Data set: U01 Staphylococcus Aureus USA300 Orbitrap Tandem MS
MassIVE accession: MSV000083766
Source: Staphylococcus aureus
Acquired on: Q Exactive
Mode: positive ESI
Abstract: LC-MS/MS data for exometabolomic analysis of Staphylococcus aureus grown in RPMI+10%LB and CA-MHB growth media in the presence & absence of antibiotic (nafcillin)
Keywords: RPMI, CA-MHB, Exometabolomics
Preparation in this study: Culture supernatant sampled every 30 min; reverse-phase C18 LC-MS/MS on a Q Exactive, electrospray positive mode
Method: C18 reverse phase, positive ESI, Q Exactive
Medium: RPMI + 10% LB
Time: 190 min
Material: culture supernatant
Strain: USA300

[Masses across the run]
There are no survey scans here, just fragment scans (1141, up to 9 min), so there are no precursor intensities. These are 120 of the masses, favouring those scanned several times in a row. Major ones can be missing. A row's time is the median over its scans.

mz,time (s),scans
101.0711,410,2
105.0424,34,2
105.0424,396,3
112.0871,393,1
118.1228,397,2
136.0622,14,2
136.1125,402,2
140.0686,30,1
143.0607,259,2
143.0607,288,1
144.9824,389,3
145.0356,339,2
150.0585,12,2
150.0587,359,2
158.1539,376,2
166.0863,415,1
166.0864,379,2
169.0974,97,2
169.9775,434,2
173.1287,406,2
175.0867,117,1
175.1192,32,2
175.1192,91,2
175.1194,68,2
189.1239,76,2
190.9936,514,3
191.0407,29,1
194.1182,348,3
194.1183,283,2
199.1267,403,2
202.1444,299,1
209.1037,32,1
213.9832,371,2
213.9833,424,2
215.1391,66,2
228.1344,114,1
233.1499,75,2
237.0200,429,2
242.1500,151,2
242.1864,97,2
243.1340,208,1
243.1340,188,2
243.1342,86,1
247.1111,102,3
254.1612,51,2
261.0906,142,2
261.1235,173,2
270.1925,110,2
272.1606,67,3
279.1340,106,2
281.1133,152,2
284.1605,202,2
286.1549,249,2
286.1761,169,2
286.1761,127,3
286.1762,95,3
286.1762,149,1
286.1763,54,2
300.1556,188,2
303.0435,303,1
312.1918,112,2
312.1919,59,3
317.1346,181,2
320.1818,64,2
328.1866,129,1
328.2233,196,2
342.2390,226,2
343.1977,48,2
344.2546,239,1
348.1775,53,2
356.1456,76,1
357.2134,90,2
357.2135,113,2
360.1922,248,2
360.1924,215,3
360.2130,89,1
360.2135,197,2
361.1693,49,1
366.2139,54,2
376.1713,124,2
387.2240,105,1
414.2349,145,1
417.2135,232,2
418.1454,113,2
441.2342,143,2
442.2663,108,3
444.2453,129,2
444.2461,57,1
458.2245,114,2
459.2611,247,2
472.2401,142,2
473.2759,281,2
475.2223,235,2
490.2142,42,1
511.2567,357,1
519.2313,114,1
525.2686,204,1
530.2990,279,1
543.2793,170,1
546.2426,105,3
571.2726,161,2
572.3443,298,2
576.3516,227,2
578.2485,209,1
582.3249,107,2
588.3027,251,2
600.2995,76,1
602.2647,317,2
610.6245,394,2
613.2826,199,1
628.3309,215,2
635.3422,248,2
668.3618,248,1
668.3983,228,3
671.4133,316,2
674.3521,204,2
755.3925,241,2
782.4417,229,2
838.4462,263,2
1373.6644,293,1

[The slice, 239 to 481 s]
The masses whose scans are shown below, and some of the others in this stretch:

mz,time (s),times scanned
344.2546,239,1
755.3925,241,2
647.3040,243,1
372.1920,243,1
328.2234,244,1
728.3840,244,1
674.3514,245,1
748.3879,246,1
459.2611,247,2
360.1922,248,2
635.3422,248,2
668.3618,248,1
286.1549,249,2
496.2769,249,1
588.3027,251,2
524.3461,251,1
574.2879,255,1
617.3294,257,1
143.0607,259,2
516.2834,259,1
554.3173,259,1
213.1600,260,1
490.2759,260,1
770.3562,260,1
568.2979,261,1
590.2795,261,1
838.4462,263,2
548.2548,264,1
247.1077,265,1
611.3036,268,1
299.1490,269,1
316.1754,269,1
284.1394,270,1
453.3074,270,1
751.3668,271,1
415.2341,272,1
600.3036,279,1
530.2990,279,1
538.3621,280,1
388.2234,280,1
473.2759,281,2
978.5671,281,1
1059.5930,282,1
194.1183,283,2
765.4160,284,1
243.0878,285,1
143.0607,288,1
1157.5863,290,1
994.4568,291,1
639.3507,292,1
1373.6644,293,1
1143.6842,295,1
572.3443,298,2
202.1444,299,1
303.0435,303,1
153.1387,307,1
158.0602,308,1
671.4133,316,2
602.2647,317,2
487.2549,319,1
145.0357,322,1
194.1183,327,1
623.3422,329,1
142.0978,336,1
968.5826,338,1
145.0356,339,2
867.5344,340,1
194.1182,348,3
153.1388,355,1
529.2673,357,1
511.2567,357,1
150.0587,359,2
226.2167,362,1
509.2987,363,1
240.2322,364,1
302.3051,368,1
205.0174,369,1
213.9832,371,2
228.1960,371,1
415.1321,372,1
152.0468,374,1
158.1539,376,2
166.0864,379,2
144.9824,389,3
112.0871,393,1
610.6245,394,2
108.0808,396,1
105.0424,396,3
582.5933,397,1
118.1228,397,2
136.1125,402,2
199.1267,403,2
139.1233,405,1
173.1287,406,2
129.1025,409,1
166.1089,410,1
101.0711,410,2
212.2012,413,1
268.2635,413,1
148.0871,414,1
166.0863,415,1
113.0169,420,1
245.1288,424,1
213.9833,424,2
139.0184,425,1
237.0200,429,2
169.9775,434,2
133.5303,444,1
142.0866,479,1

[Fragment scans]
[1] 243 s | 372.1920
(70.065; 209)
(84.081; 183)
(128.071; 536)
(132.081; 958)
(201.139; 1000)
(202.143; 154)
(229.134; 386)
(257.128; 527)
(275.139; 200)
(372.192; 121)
Likely formula C20H25N3O4 ([M+H]+, ion C20H26N3O4+). Estimated probability 0.97.
Peak assignments:
- 70.065 = C4H8N+
- 84.081 = C5H10N+
- 128.071 = C6H10NO2+
- 132.081 = C9H10N+
- 201.139 = C13H17N2+
- 229.134 = C14H17N2O+
- 257.128 = C15H17N2O2+
- 275.139 = C15H19N2O3+ loss of C5H7NO
- 372.192 = C20H26N3O4+ precursor

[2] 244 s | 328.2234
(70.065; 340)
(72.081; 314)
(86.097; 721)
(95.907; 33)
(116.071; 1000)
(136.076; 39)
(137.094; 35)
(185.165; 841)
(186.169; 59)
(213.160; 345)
Likely formula C16H29N3O4 ([M+H]+, ion C16H30N3O4+). Estimated probability 0.99.
Peak assignments:
- 70.065 = C4H8N+
- 72.081 = C4H10N+
- 86.097 = C5H12N+
- 116.071 = C5H10NO2+
- 185.165 = C10H21N2O+
- 213.160 = C11H21N2O2+
Possible structures for C16H29N3O4 [M+H]+ (probability):
- Ile-Val-Pro, CCC(C)C(N)C(=O)NC(C(=O)N1CCCC1C(=O)O)C(C)C (10%)
- Val-Ile-Pro, CCC(C)C(NC(=O)C(N)C(C)C)C(=O)N1CCCC1C(=O)O (8%)
- Leu-Val-Pro, CC(C)CC(N)C(=O)NC(C(=O)N1CCCC1C(=O)O)C(C)C (6%)
- Val-Leu-Pro, CC(C)CC(NC(=O)C(N)C(C)C)C(=O)N1CCCC1C(=O)O (4%)
- other (72%)

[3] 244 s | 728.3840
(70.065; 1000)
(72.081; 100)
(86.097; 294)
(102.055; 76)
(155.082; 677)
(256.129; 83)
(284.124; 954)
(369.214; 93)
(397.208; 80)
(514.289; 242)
Likely formula C32H53N7O12 ([M+H]+, ion C32H54N7O12+). Estimated probability 0.97.
Peak assignments:
- 70.065 = C4H8N+
- 72.081 = C4H10N+
- 86.097 = C5H12N+
- 102.055 = C4H8NO2+
- 155.082 = C7H11N2O2+
- 256.129 = C11H18N3O4+
- 284.124 = C12H18N3O5+
- 514.289 = C23H40N5O8+

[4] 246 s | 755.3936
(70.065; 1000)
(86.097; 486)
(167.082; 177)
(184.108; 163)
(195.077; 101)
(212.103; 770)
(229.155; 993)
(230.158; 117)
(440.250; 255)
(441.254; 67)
Likely formula C33H54N8O12 ([M+H]+, ion C33H55N8O12+). Estimated probability 0.95.
Peak assignments:
- 70.065 = C4H8N+
- 86.097 = C5H12N+
- 167.082 = C8H11N2O2+
- 184.108 = C8H14N3O2+
- 195.077 = C9H11N2O3+
- 212.103 = C9H14N3O3+
- 229.155 = C11H21N2O3+

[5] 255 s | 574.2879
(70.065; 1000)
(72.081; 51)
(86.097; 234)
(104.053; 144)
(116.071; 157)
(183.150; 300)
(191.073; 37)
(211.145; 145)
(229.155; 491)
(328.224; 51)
Likely formula C25H43N5O8S ([M+H]+, ion C25H44N5O8S+). Estimated probability 0.94.
Peak assignments:
- 70.065 = C4H8N+
- 72.081 = C4H10N+
- 86.097 = C5H12N+
- 104.053 = C4H10NS+
- 116.071 = C5H10NO2+
- 183.150 = C10H19N2O+
- 211.145 = C11H19N2O2+
- 229.155 = C11H21N2O3+
- 328.224 = C16H30N3O4+

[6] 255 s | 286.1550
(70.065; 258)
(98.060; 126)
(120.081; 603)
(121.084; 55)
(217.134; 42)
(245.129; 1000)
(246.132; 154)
Tentative composition C16H20N3O2+. Estimated probability 0.79.
Peak assignments:
- 70.065 = C4H8N+
- 98.060 = C5H8NO+
- 120.081 = C8H10N+
- 217.134 = C13H17N2O+ loss of C3H3NO
- 245.129 = C14H17N2O2+ loss of C2H3N

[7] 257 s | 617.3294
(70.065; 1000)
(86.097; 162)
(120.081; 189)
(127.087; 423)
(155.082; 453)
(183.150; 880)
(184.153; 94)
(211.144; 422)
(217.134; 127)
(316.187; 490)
Likely formula C30H44N6O8 ([M+H]+, ion C30H45N6O8+). Estimated probability 0.99. Likely class: Polypeptides.
Peak assignments:
- 70.065 = C4H8N+
- 86.097 = C5H12N+
- 120.081 = C8H10N+
- 127.087 = C6H11N2O+
- 155.082 = C7H11N2O2+
- 183.150 = C10H19N2O+
- 211.144 = C11H19N2O2+
- 217.134 = C13H17N2O+
- 316.187 = C14H26N3O5+
Possible structures for C30H44N6O8 [M+H]+ (probability):
- CC(C)CC(NC(=O)C1CCCN1C(=O)C(Cc1ccccc1)NC(=O)C1CCCN1C(=O)CN)C(=O)NC(CO)C(=O)O (in silico) (8%)
- CCC(C)C(NC(=O)C1CCCN1C(=O)C(Cc1ccccc1)NC(=O)C1CCCN1C(=O)CN)C(=O)NC(CO)C(=O)O (in silico) (8%)
- other (84%)

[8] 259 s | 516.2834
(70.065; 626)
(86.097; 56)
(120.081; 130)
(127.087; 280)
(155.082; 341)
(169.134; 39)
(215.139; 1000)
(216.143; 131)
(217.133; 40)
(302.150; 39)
Likely formula C26H37N5O6 ([M+H]+, ion C26H38N5O6+). Estimated probability 1.00. Likely class: Polypeptides.
Peak assignments:
- 70.065 = C4H8N+
- 86.097 = C5H12N+
- 120.081 = C8H10N+
- 127.087 = C6H11N2O+
- 155.082 = C7H11N2O2+
- 215.139 = C10H19N2O3+
- 217.133 = C13H17N2O+
Possible structures for C26H37N5O6 [M+H]+ (probability):
- CC(C)C(NC(=O)C1CCCN1C(=O)C(Cc1ccccc1)NC(=O)C1CCCN1C(=O)CN)C(=O)O (in silico) (20%)
- other (80%)

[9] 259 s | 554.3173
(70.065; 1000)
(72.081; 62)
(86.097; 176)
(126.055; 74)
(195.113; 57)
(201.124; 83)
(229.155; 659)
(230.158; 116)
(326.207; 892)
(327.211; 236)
Likely formula C26H43N5O8 ([M+H]+, ion C26H44N5O8+). Estimated probability 0.99. Likely class: Polypeptides.
Peak assignments:
- 70.065 = C4H8N+
- 72.081 = C4H10N+
- 86.097 = C5H12N+
- 126.055 = C6H8NO2+
- 195.113 = C10H15N2O2+
- 201.124 = C9H17N2O3+
- 229.155 = C11H21N2O3+
- 326.207 = C16H28N3O4+
Possible structures for C26H43N5O8 [M+H]+ (probability):
- CCC(C)C(NC(=O)C1CCCN1C(=O)C1CCCN1C(=O)C(NC(=O)C(N)CC(=O)O)C(C)CC)C(=O)O (in silico) (11%)
- other (89%)

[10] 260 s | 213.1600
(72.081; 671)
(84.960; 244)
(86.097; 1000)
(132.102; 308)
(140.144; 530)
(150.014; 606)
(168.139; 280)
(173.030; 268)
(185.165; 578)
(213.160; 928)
The ion is C11H21N2O2+. Estimated probability 0.99.
Peak assignments:
- 72.081 = C4H10N+
- 86.097 = C5H12N+
- 132.102 = C6H14NO2+ loss of C5H7N
- 140.144 = C9H18N+ loss of C2H3NO2
- 168.139 = C10H18NO+ loss of CH3NO
- 185.165 = C10H21N2O+ loss of CO
- 213.160 = C11H21N2O2+ precursor
Possible structures (probability):
- 3-[(2S)-butan-2-yl]-6-propan-2-ylpiperazine-2,5-dione, CCC(C)C1NC(=O)C(C(C)C)NC1=O as [M+H]+ (7%)
- Valylleucine, CC(C)CC(NC(=O)C(N)C(C)C)C(=O)O as [M+H-H2O]+ (5%)
- other (88%)

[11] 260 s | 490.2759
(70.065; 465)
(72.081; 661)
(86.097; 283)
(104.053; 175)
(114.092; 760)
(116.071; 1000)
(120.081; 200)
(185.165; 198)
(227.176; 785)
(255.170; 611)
Likely formula C22H39N3O9 ([M+H]+, ion C22H40N3O9+). Estimated probability 0.92. Likely class: Carboxylic acids and derivatives.
Peak assignments:
- 70.065 = C4H8N+
- 72.081 = C4H10N+
- 86.097 = C5H12N+
- 114.092 = C6H12NO+
- 116.071 = C5H10NO2+
- 120.081 = C8H10N+
- 185.165 = C10H21N2O+
- 227.176 = C12H23N2O2+
- 255.170 = C13H23N2O3+

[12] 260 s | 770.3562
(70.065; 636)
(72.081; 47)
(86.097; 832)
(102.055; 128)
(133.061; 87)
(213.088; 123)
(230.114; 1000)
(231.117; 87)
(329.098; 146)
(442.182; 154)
Likely formula C33H51N7O14 ([M+H]+, ion C33H52N7O14+). Estimated probability 0.95. Likely class: Carboxylic acids and derivatives.
Peak assignments:
- 70.065 = C4H8N+
- 72.081 = C4H10N+
- 86.097 = C5H12N+
- 102.055 = C4H8NO2+
- 133.061 = C4H9N2O3+
- 213.088 = C9H13N2O4+
- 230.114 = C9H16N3O4+
- 329.098 = C13H17N2O8+
- 442.182 = C19H28N3O9+

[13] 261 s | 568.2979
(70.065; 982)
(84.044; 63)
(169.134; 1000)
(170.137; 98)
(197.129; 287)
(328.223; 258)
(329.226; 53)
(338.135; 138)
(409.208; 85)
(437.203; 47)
Likely formula C26H41N5O9 ([M+H]+, ion C26H42N5O9+). Estimated probability 0.99. Likely class: Polypeptides.
Peak assignments:
- 70.065 = C4H8N+
- 84.044 = C4H6NO+
- 169.134 = C9H17N2O+
- 197.129 = C10H17N2O2+
- 328.223 = C16H30N3O4+
- 338.135 = C15H20N3O6+
- 409.208 = C19H29N4O6+
- 437.203 = C20H29N4O7+
Possible structures for C26H41N5O9 [M+H]+ (probability):
- CC(C)CC(NC(=O)C(NC(=O)C1CCCN1C(=O)C(CCC(=O)O)NC(=O)C1CCC(=O)N1)C(C)C)C(=O)O (in silico) (12%)
- other (88%)

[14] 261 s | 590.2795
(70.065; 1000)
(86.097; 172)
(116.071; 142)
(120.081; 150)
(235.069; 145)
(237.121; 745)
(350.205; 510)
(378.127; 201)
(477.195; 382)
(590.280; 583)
Appears at about the same time as scan 13, and the two masses fit one molecule, C26H41N5O9, as [M+H]+ there and [M+Na]+ here. The ion is then C26H41N5NaO9+.
Peak assignments:
- 70.065 = C4H8N+
- 86.097 = C5H12N+
- 116.071 = C5H10NO2+
- 120.081 = C8H10N+
- 235.069 = C9H12N2NaO4+
- 237.121 = C10H18N2NaO3+
- 477.195 = C20H30N4NaO8+
- 590.280 = C26H41N5NaO9+ precursor

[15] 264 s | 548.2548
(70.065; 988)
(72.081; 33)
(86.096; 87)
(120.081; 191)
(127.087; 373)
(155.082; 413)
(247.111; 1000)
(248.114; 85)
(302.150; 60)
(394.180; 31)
Likely formula C26H37N5O6S ([M+H]+, ion C26H38N5O6S+). Estimated probability 0.99.
Peak assignments:
- 70.065 = C4H8N+
- 86.096 = C5H12N+
- 120.081 = C8H10N+
- 127.087 = C6H11N2O+
- 155.082 = C7H11N2O2+
- 247.111 = C10H19N2O3S+
Possible structures for C26H37N5O6S [M+H]+ (probability):
- CSCCC(NC(=O)C1CCCN1C(=O)C(Cc1ccccc1)NC(=O)C1CCCN1C(=O)CN)C(=O)O (in silico) (22%)
- other (78%)

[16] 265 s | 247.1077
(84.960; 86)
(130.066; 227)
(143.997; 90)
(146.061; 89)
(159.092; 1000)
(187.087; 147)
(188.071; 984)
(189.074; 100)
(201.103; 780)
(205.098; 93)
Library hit: N-Acetyltryptophan; C13H14N2O3; [M+H]+; CC(O)=NC(Cc1c[nH]c2ccccc12)C(=O)O.
Peak assignments:
- 130.066 = C9H8N+ indolylmethyl (quinolinium)
- 146.061 = C9H8NO+
- 159.092 = C10H11N2+ tryptophan immonium
- 187.087 = C11H11N2O+ loss of C2H4O2
- 188.071 = C11H10NO2+ from *C(Cc1c[nH]c2ccccc12)C(=O)O
- 201.103 = C12H13N2O+ loss of CH2O2
- 205.098 = C11H13N2O2+ loss of C2H2O

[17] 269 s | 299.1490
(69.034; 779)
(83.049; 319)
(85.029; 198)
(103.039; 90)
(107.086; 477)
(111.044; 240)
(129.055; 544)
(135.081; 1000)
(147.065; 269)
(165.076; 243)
Likely formula C15H22O6 ([M+H]+, ion C15H23O6+). Estimated probability 0.98.
Peak assignments:
- 69.034 = C4H5O+
- 83.049 = C5H7O+
- 85.029 = C4H5O2+
- 103.039 = C4H7O3+
- 107.086 = C8H11+
- 111.044 = C6H7O2+
- 129.055 = C6H9O3+
- 135.081 = C9H11O+
- 147.065 = C6H11O4+
- 165.076 = C6H13O5+
Possible structures for C15H22O6 [M+H]+ (probability):
- Cc1ccc(C2OCC(O)C(C(O)C(O)CO)O2)cc1C (14%)
- Cc1ccc(C2OC(CO)C(O)C(C(O)CO)O2)cc1C (11%)
- Cc1ccc(C2OCC(O)C(C(O)C(O)CO)O2)c(C)c1 (5%)
- other (70%)

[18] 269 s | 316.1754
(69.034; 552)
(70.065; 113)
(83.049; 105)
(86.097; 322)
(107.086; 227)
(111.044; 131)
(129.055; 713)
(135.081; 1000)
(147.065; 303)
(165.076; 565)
Comes out with scan 17, and together they fit one molecule, C15H22O6, as [M+H]+ there and [M+NH4]+ here. So this ion is probably C15H26NO6+.
Peak assignments:
- 69.034 = C4H5O+
- 83.049 = C5H7O+
- 107.086 = C8H11+
- 111.044 = C6H7O2+
- 129.055 = C6H9O3+
- 135.081 = C9H11O+
- 147.065 = C6H11O4+
- 165.076 = C6H13O5+

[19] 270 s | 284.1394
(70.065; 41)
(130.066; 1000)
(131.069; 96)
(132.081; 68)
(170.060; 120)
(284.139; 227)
cyclo(L-Trp-L-Pro), C16H17N3O2, [M+H]+, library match (level 2). SMILES O=C1NC(Cc2c[nH]c3ccccc23)C(=O)N2CCCC12.
Peak assignments:
- 130.066 = C9H8N+ indolylmethyl (quinolinium)
- 132.081 = C9H10N+ from *Cc1c[nH]c2ccccc12
- 170.060 = C11H8NO+
- 284.139 = C16H18N3O2+ precursor

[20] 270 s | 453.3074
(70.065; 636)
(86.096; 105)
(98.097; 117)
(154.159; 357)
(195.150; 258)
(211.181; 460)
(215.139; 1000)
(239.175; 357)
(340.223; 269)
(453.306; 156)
Likely formula C23H40N4O5 ([M+H]+, ion C23H41N4O5+). Estimated probability 0.94.
Peak assignments:
- 70.065 = C4H8N+
- 86.096 = C5H12N+
- 98.097 = C6H12N+
- 154.159 = C10H20N+
- 195.150 = C11H19N2O+
- 211.181 = C12H23N2O+
- 215.139 = C10H19N2O3+
- 239.175 = C13H23N2O2+
- 340.223 = C17H30N3O4+
- 453.306 = C23H41N4O5+ precursor

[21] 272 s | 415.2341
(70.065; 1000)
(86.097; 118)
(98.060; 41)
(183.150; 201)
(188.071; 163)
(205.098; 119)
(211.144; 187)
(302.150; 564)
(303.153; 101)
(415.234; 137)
Likely formula C22H30N4O4 ([M+H]+, ion C22H31N4O4+). Estimated probability 0.99.
Peak assignments:
- 70.065 = C4H8N+
- 86.097 = C5H12N+
- 98.060 = C5H8NO+
- 183.150 = C10H19N2O+
- 188.071 = C11H10NO2+
- 205.098 = C11H13N2O2+
- 211.144 = C11H19N2O2+
- 302.150 = C16H20N3O3+
- 415.234 = C22H31N4O4+ precursor
Possible structures for C22H30N4O4 [M+H]+ (probability):
- CC(C)CC(N)C(=O)N1CCCC1C(=O)NC(Cc1c[nH]c2ccccc12)C(=O)O (17%)
- CCC(C)C(N)C(=O)N1CCCC1C(=O)NC(Cc1c[nH]c2ccccc12)C(=O)O (6%)
- other (77%)

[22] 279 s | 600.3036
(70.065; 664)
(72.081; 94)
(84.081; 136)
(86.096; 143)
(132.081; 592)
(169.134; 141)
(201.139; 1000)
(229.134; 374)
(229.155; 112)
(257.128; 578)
Likely formula C30H41N5O8 ([M+H]+, ion C30H42N5O8+). Estimated probability 0.73.
Peak assignments:
- 70.065 = C4H8N+
- 72.081 = C4H10N+
- 84.081 = C5H10N+
- 86.096 = C5H12N+
- 132.081 = C9H10N+
- 169.134 = C9H17N2O+
- 201.139 = C13H17N2+
- 229.134 = C14H17N2O+
- 229.155 = C11H21N2O3+
- 257.128 = C15H17N2O2+

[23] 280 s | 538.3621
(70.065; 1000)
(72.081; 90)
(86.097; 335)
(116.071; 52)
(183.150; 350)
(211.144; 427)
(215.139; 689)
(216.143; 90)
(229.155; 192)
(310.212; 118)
Likely formula C27H47N5O6 ([M+H]+, ion C27H48N5O6+). Estimated probability 0.99.
Peak assignments:
- 70.065 = C4H8N+
- 72.081 = C4H10N+
- 86.097 = C5H12N+
- 116.071 = C5H10NO2+
- 183.150 = C10H19N2O+
- 211.144 = C11H19N2O2+
- 215.139 = C10H19N2O3+
- 229.155 = C11H21N2O3+
- 310.212 = C16H28N3O3+

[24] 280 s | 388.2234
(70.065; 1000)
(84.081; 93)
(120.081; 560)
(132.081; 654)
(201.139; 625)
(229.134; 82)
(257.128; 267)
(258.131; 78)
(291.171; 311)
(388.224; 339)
Tentative composition C21H30N3O4+. Estimated probability 0.77.
Peak assignments:
- 70.065 = C4H8N+
- 84.081 = C5H10N+
- 120.081 = C8H10N+
- 132.081 = C9H10N+
- 201.139 = C13H17N2+
- 229.134 = C14H17N2O+
- 257.128 = C15H17N2O2+
- 291.171 = C16H23N2O3+ loss of C5H7NO
- 388.224 = C21H30N3O4+ precursor

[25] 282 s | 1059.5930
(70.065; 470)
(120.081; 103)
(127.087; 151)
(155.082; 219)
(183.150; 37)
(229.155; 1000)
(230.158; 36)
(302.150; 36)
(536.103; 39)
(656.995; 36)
The ion is C54H79N10O12+. Estimated probability 0.97.
Peak assignments:
- 70.065 = C4H8N+
- 120.081 = C8H10N+
- 127.087 = C6H11N2O+
- 155.082 = C7H11N2O2+
- 229.155 = C11H21N2O3+

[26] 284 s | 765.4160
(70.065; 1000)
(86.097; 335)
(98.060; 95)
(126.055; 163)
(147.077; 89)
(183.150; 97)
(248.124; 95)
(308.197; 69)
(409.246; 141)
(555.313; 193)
Likely formula C35H56N8O11 ([M+H]+, ion C35H57N8O11+). Estimated probability 0.92.
Peak assignments:
- 70.065 = C4H8N+
- 86.097 = C5H12N+
- 98.060 = C5H8NO+
- 126.055 = C6H8NO2+
- 147.077 = C5H11N2O3+
- 183.150 = C10H19N2O+
- 248.124 = C9H18N3O5+
- 308.197 = C16H26N3O3+

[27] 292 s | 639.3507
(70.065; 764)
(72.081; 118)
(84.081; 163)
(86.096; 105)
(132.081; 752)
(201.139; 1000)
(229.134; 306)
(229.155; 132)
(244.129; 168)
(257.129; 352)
Likely formula C33H46N6O7 ([M+H]+, ion C33H47N6O7+). Estimated probability 0.90.
Peak assignments:
- 70.065 = C4H8N+
- 72.081 = C4H10N+
- 84.081 = C5H10N+
- 86.096 = C5H12N+
- 132.081 = C9H10N+
- 201.139 = C13H17N2+
- 229.134 = C14H17N2O+
- 229.155 = C11H21N2O3+
- 244.129 = C10H18N3O4+
- 257.129 = C15H17N2O2+

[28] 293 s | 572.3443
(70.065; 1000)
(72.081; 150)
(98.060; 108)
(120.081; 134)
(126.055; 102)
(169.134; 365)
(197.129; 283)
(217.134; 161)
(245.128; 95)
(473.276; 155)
Tentatively CC(C)CC(NC(=O)C(Cc1ccccc1)NC(=O)C1CCCN1C(=O)C1CCCN1C(=O)C(N)C(C)C)C(=O)O or a related isomer (C30H45N5O6, [M+H]+). Estimated probability 0.62.
Peak assignments:
- 70.065 = C4H8N+
- 72.081 = C4H10N+
- 98.060 = C5H8NO+
- 120.081 = C8H10N+
- 126.055 = C6H8NO2+
- 169.134 = C9H17N2O+
- 197.129 = C10H17N2O2+
- 217.134 = C13H17N2O+
- 245.128 = C14H17N2O2+
- 473.276 = C25H37N4O5+ loss of C5H9NO

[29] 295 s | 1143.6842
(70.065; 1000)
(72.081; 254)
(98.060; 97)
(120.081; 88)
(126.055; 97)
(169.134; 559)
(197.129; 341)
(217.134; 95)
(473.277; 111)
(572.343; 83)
Elutes with scan 28, and together they fit one molecule, C30H45N5O6, as [M+H]+ there and [2M+H]+ here. Tentatively CC(C)CC(NC(=O)C(Cc1ccccc1)NC(=O)C1CCCN1C(=O)C1CCCN1C(=O)C(N)C(C)C)C(=O)O or a related isomer (C30H45N5O6, [2M+H]+). Another ion of the same compound would help confirm this. Estimated probability 0.52.
Peak assignments:
- 70.065 = C4H8N+
- 72.081 = C4H10N+
- 98.060 = C5H8NO+
- 120.081 = C8H10N+
- 126.055 = C6H8NO2+
- 169.134 = C9H17N2O+
- 197.129 = C10H17N2O2+
- 217.134 = C13H17N2O+

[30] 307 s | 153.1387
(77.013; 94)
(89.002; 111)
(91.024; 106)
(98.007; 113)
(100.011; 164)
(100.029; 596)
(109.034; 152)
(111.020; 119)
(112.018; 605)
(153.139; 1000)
Not annotated.

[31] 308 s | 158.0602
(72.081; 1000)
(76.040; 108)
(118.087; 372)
Not annotated.

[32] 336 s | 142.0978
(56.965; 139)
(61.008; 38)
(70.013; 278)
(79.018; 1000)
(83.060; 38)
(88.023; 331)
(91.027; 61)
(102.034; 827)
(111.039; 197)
Tentative composition C6H12N3O+. This spectrum alone may not be enough to confirm it. Some main peaks are unassigned, so the spectrum may be mixed.

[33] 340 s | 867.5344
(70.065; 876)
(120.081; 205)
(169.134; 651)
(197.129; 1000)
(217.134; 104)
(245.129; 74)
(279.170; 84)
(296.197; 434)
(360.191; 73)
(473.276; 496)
Likely formula C45H70N8O9 ([M+H]+, ion C45H71N8O9+). Estimated probability 0.84. Likely class: Polypeptides.
Peak assignments:
- 70.065 = C4H8N+
- 120.081 = C8H10N+
- 169.134 = C9H17N2O+
- 197.129 = C10H17N2O2+
- 217.134 = C13H17N2O+
- 245.129 = C14H17N2O2+
- 296.197 = C15H26N3O3+

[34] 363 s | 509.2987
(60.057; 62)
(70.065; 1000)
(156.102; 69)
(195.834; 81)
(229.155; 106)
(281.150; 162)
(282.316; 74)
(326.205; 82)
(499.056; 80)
Low-mass fragments fit 156.102 C8H14NO2+, 70.065 C4H8N+.

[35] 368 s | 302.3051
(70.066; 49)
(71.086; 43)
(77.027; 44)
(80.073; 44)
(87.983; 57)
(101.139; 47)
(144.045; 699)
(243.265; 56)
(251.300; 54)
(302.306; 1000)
Tentative composition C18H40NO2+.

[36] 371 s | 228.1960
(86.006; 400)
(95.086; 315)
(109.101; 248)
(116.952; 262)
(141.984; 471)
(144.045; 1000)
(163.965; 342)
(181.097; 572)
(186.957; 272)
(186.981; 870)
The ion is C13H26NO2+. Some main peaks are unassigned, so the spectrum may be mixed.

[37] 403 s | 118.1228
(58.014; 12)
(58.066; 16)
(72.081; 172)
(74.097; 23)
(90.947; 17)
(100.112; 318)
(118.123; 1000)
Likely N,N-Diethylethanolamine, CCN(CC)CCO (C6H15NO, [M+H]+). Estimated probability 0.89. Likely class: Organonitrogen compounds.
Peak assignments:
- 58.066 = C3H8N+ loss of C3H8O
- 72.081 = C4H10N+ loss of C2H6O
- 74.097 = C4H12N+ loss of C2H4O
- 100.112 = C6H14N+ loss of H2O
- 118.123 = C6H16NO+ precursor
Possible structures for C6H15NO [M+H]+ (probability):
- N,N-Diethylethanolamine, CCN(CC)CCO (89%)
- other (11%)

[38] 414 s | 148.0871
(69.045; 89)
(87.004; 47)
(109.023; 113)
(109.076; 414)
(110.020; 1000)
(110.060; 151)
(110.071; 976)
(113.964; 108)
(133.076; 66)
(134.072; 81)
Likely formula C8H9N3 ([M+H]+, ion C8H10N3+). Estimated probability 0.70.
Peak assignments:
- 69.045 = C3H5N2+ loss of C5H5N
- 109.076 = C6H9N2+ loss of C2HN
- 110.071 = C5H8N3+ loss of C3H2
- 134.072 = C7H8N3+ loss of CH2

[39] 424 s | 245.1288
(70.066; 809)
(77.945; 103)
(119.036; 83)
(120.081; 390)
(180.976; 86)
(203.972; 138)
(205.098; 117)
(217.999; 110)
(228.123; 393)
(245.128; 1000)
Tentatively cyclo(L-Phe-D-Pro), O=C1NC(Cc2ccccc2)C(=O)N2CCCC12 or a related isomer (C14H16N2O2, [M+H]+). Estimated probability 0.60. Likely class: Carboxylic acids and derivatives.
Peak assignments:
- 70.066 = C4H8N+
- 120.081 = C8H10N+
- 205.098 = C11H13N2O2+ loss of C3H4
- 245.128 = C14H17N2O2+ precursor
Possible structures for C14H16N2O2 [M+H]+ (probability):
- cyclo(L-Phe-D-Pro), O=C1NC(Cc2ccccc2)C(=O)N2CCCC12 (39%)
- other (61%)

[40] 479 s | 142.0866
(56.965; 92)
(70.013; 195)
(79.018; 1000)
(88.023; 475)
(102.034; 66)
Unassigned.

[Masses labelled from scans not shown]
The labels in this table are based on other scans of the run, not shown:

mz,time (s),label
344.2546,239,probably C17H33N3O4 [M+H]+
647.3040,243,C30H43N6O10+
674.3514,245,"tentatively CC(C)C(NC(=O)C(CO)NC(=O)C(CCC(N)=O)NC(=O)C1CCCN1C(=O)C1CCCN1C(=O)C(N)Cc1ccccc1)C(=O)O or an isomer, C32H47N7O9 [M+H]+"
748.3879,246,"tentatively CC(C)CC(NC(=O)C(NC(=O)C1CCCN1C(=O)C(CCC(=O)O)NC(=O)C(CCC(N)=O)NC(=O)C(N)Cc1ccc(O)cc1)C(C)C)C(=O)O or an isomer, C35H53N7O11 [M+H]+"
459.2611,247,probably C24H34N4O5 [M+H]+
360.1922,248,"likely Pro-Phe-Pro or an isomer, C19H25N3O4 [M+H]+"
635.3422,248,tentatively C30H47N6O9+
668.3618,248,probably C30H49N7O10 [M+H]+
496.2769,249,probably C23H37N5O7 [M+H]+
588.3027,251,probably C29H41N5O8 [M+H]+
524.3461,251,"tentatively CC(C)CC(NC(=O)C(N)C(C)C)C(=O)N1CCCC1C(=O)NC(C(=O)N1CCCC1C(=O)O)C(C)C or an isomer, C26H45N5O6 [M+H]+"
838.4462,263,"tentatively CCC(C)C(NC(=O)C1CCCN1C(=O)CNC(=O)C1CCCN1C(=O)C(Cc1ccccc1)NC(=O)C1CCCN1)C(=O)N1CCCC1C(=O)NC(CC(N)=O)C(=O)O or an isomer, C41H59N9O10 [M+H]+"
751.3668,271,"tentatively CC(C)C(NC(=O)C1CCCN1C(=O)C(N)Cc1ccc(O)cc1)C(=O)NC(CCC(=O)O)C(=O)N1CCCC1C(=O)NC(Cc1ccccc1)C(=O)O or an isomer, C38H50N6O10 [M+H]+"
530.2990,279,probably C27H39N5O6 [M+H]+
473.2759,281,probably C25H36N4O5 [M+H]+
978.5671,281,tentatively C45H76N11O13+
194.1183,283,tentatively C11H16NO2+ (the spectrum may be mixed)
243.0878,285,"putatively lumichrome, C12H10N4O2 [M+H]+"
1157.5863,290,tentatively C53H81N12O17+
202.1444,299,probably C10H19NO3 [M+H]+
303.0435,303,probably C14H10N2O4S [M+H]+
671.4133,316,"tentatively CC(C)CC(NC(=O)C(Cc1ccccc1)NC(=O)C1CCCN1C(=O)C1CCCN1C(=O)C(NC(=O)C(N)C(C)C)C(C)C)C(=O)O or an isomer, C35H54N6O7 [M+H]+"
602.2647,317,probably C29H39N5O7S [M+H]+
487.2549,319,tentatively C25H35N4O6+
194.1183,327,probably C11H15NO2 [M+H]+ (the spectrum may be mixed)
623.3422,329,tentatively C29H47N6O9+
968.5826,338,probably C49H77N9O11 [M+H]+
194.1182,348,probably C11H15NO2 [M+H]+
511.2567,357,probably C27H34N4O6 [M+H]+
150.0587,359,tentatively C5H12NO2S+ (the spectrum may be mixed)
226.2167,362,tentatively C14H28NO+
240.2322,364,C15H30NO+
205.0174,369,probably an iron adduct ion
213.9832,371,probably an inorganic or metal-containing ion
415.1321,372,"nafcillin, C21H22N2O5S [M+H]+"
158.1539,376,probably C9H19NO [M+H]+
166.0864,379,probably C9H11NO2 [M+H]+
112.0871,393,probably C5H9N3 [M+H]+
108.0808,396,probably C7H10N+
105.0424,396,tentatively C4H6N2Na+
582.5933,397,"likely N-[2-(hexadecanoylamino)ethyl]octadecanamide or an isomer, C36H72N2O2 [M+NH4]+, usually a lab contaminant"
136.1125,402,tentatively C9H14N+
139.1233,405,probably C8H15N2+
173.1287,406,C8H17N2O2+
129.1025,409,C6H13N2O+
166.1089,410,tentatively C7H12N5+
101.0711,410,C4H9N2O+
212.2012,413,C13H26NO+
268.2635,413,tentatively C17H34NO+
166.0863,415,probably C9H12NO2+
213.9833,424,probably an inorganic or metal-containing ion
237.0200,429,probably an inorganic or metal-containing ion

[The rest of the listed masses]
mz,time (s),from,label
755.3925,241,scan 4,probably C33H54N8O12 [M+H]+
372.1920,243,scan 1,probably C20H25N3O4 [M+H]+
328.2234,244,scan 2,probably C16H29N3O4 [M+H]+
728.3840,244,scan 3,probably C32H53N7O12 [M+H]+
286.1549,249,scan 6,tentatively C16H20N3O2+
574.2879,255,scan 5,probably C25H43N5O8S [M+H]+
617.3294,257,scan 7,probably C30H44N6O8 [M+H]+
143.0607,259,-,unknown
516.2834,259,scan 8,probably C26H37N5O6 [M+H]+
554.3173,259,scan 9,probably C26H43N5O8 [M+H]+
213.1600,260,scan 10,C11H21N2O2+
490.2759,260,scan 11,probably C22H39N3O9 [M+H]+
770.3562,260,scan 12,probably C33H51N7O14 [M+H]+
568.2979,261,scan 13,probably C26H41N5O9 [M+H]+
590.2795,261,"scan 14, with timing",probably [M+Na]+ of the molecule that gives 568.2979 (C26H41N5O9)
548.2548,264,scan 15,probably C26H37N5O6S [M+H]+
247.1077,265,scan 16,"putatively N-Acetyltryptophan, C13H14N2O3 [M+H]+"
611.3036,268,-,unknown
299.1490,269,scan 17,probably C15H22O6 [M+H]+
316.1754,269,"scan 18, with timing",probably [M+NH4]+ of the molecule that gives 299.1490 (C15H22O6)
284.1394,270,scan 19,"putatively cyclo(L-Trp-L-Pro), C16H17N3O2 [M+H]+"
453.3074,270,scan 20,probably C23H40N4O5 [M+H]+
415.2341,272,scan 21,probably C22H30N4O4 [M+H]+
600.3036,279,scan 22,probably C30H41N5O8 [M+H]+
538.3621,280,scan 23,probably C27H47N5O6 [M+H]+
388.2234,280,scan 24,tentatively C21H30N3O4+
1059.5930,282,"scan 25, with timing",probably [2M+H]+ of the molecule that gives 530.2990 (C27H39N5O6)
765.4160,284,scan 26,probably C35H56N8O11 [M+H]+
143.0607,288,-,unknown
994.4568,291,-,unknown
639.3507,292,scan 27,probably C33H46N6O7 [M+H]+
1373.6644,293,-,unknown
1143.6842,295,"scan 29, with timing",probably [2M+H]+ of the molecule that gives 572.3443 (C30H45N5O6)
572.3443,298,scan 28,"tentatively CC(C)CC(NC(=O)C(Cc1ccccc1)NC(=O)C1CCCN1C(=O)C1CCCN1C(=O)C(N)C(C)C)C(=O)O or an isomer, C30H45N5O6 [M+H]+"
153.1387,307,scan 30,unknown
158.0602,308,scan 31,unknown
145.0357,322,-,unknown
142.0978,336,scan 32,tentatively C6H12N3O+ (the spectrum may be mixed)
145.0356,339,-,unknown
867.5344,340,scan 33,probably C45H70N8O9 [M+H]+
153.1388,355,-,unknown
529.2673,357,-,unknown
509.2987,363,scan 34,unknown
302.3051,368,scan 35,tentatively C18H40NO2+
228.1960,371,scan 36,probably C13H26NO2+ (the spectrum may be mixed)
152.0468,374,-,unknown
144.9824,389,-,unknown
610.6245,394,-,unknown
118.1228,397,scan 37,"likely N,N-Diethylethanolamine, C6H15NO [M+H]+, usually a lab contaminant"
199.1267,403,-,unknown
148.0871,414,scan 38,probably C8H9N3 [M+H]+
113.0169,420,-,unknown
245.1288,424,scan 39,"tentatively cyclo(L-Phe-D-Pro) or an isomer, C14H16N2O2 [M+H]+"
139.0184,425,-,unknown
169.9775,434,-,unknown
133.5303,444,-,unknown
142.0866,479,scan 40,unknown

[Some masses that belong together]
- At 261 s, 2 masses probably come from one molecule, C26H41N5O9: 568.2979 [M+H]+ and 590.2795 [M+Na]+.
- At 269 s, 2 masses probably come from one molecule, C15H22O6: 299.1490 [M+H]+ and 316.1754 [M+NH4]+.
- At 279 s, 2 masses probably come from one molecule, C27H39N5O6: 530.2990 [M+H]+ and 1059.5930 [2M+H]+.
- At 298 s, 2 masses probably come from one molecule, tentatively CC(C)CC(NC(=O)C(Cc1ccccc1)NC(=O)C1CCCN1C(=O)C1CCCN1C(=O)C(N)C(C)C)C(=O)O or an isomer (C30H45N5O6): 572.3443 [M+H]+ and 1143.6842 [2M+H]+.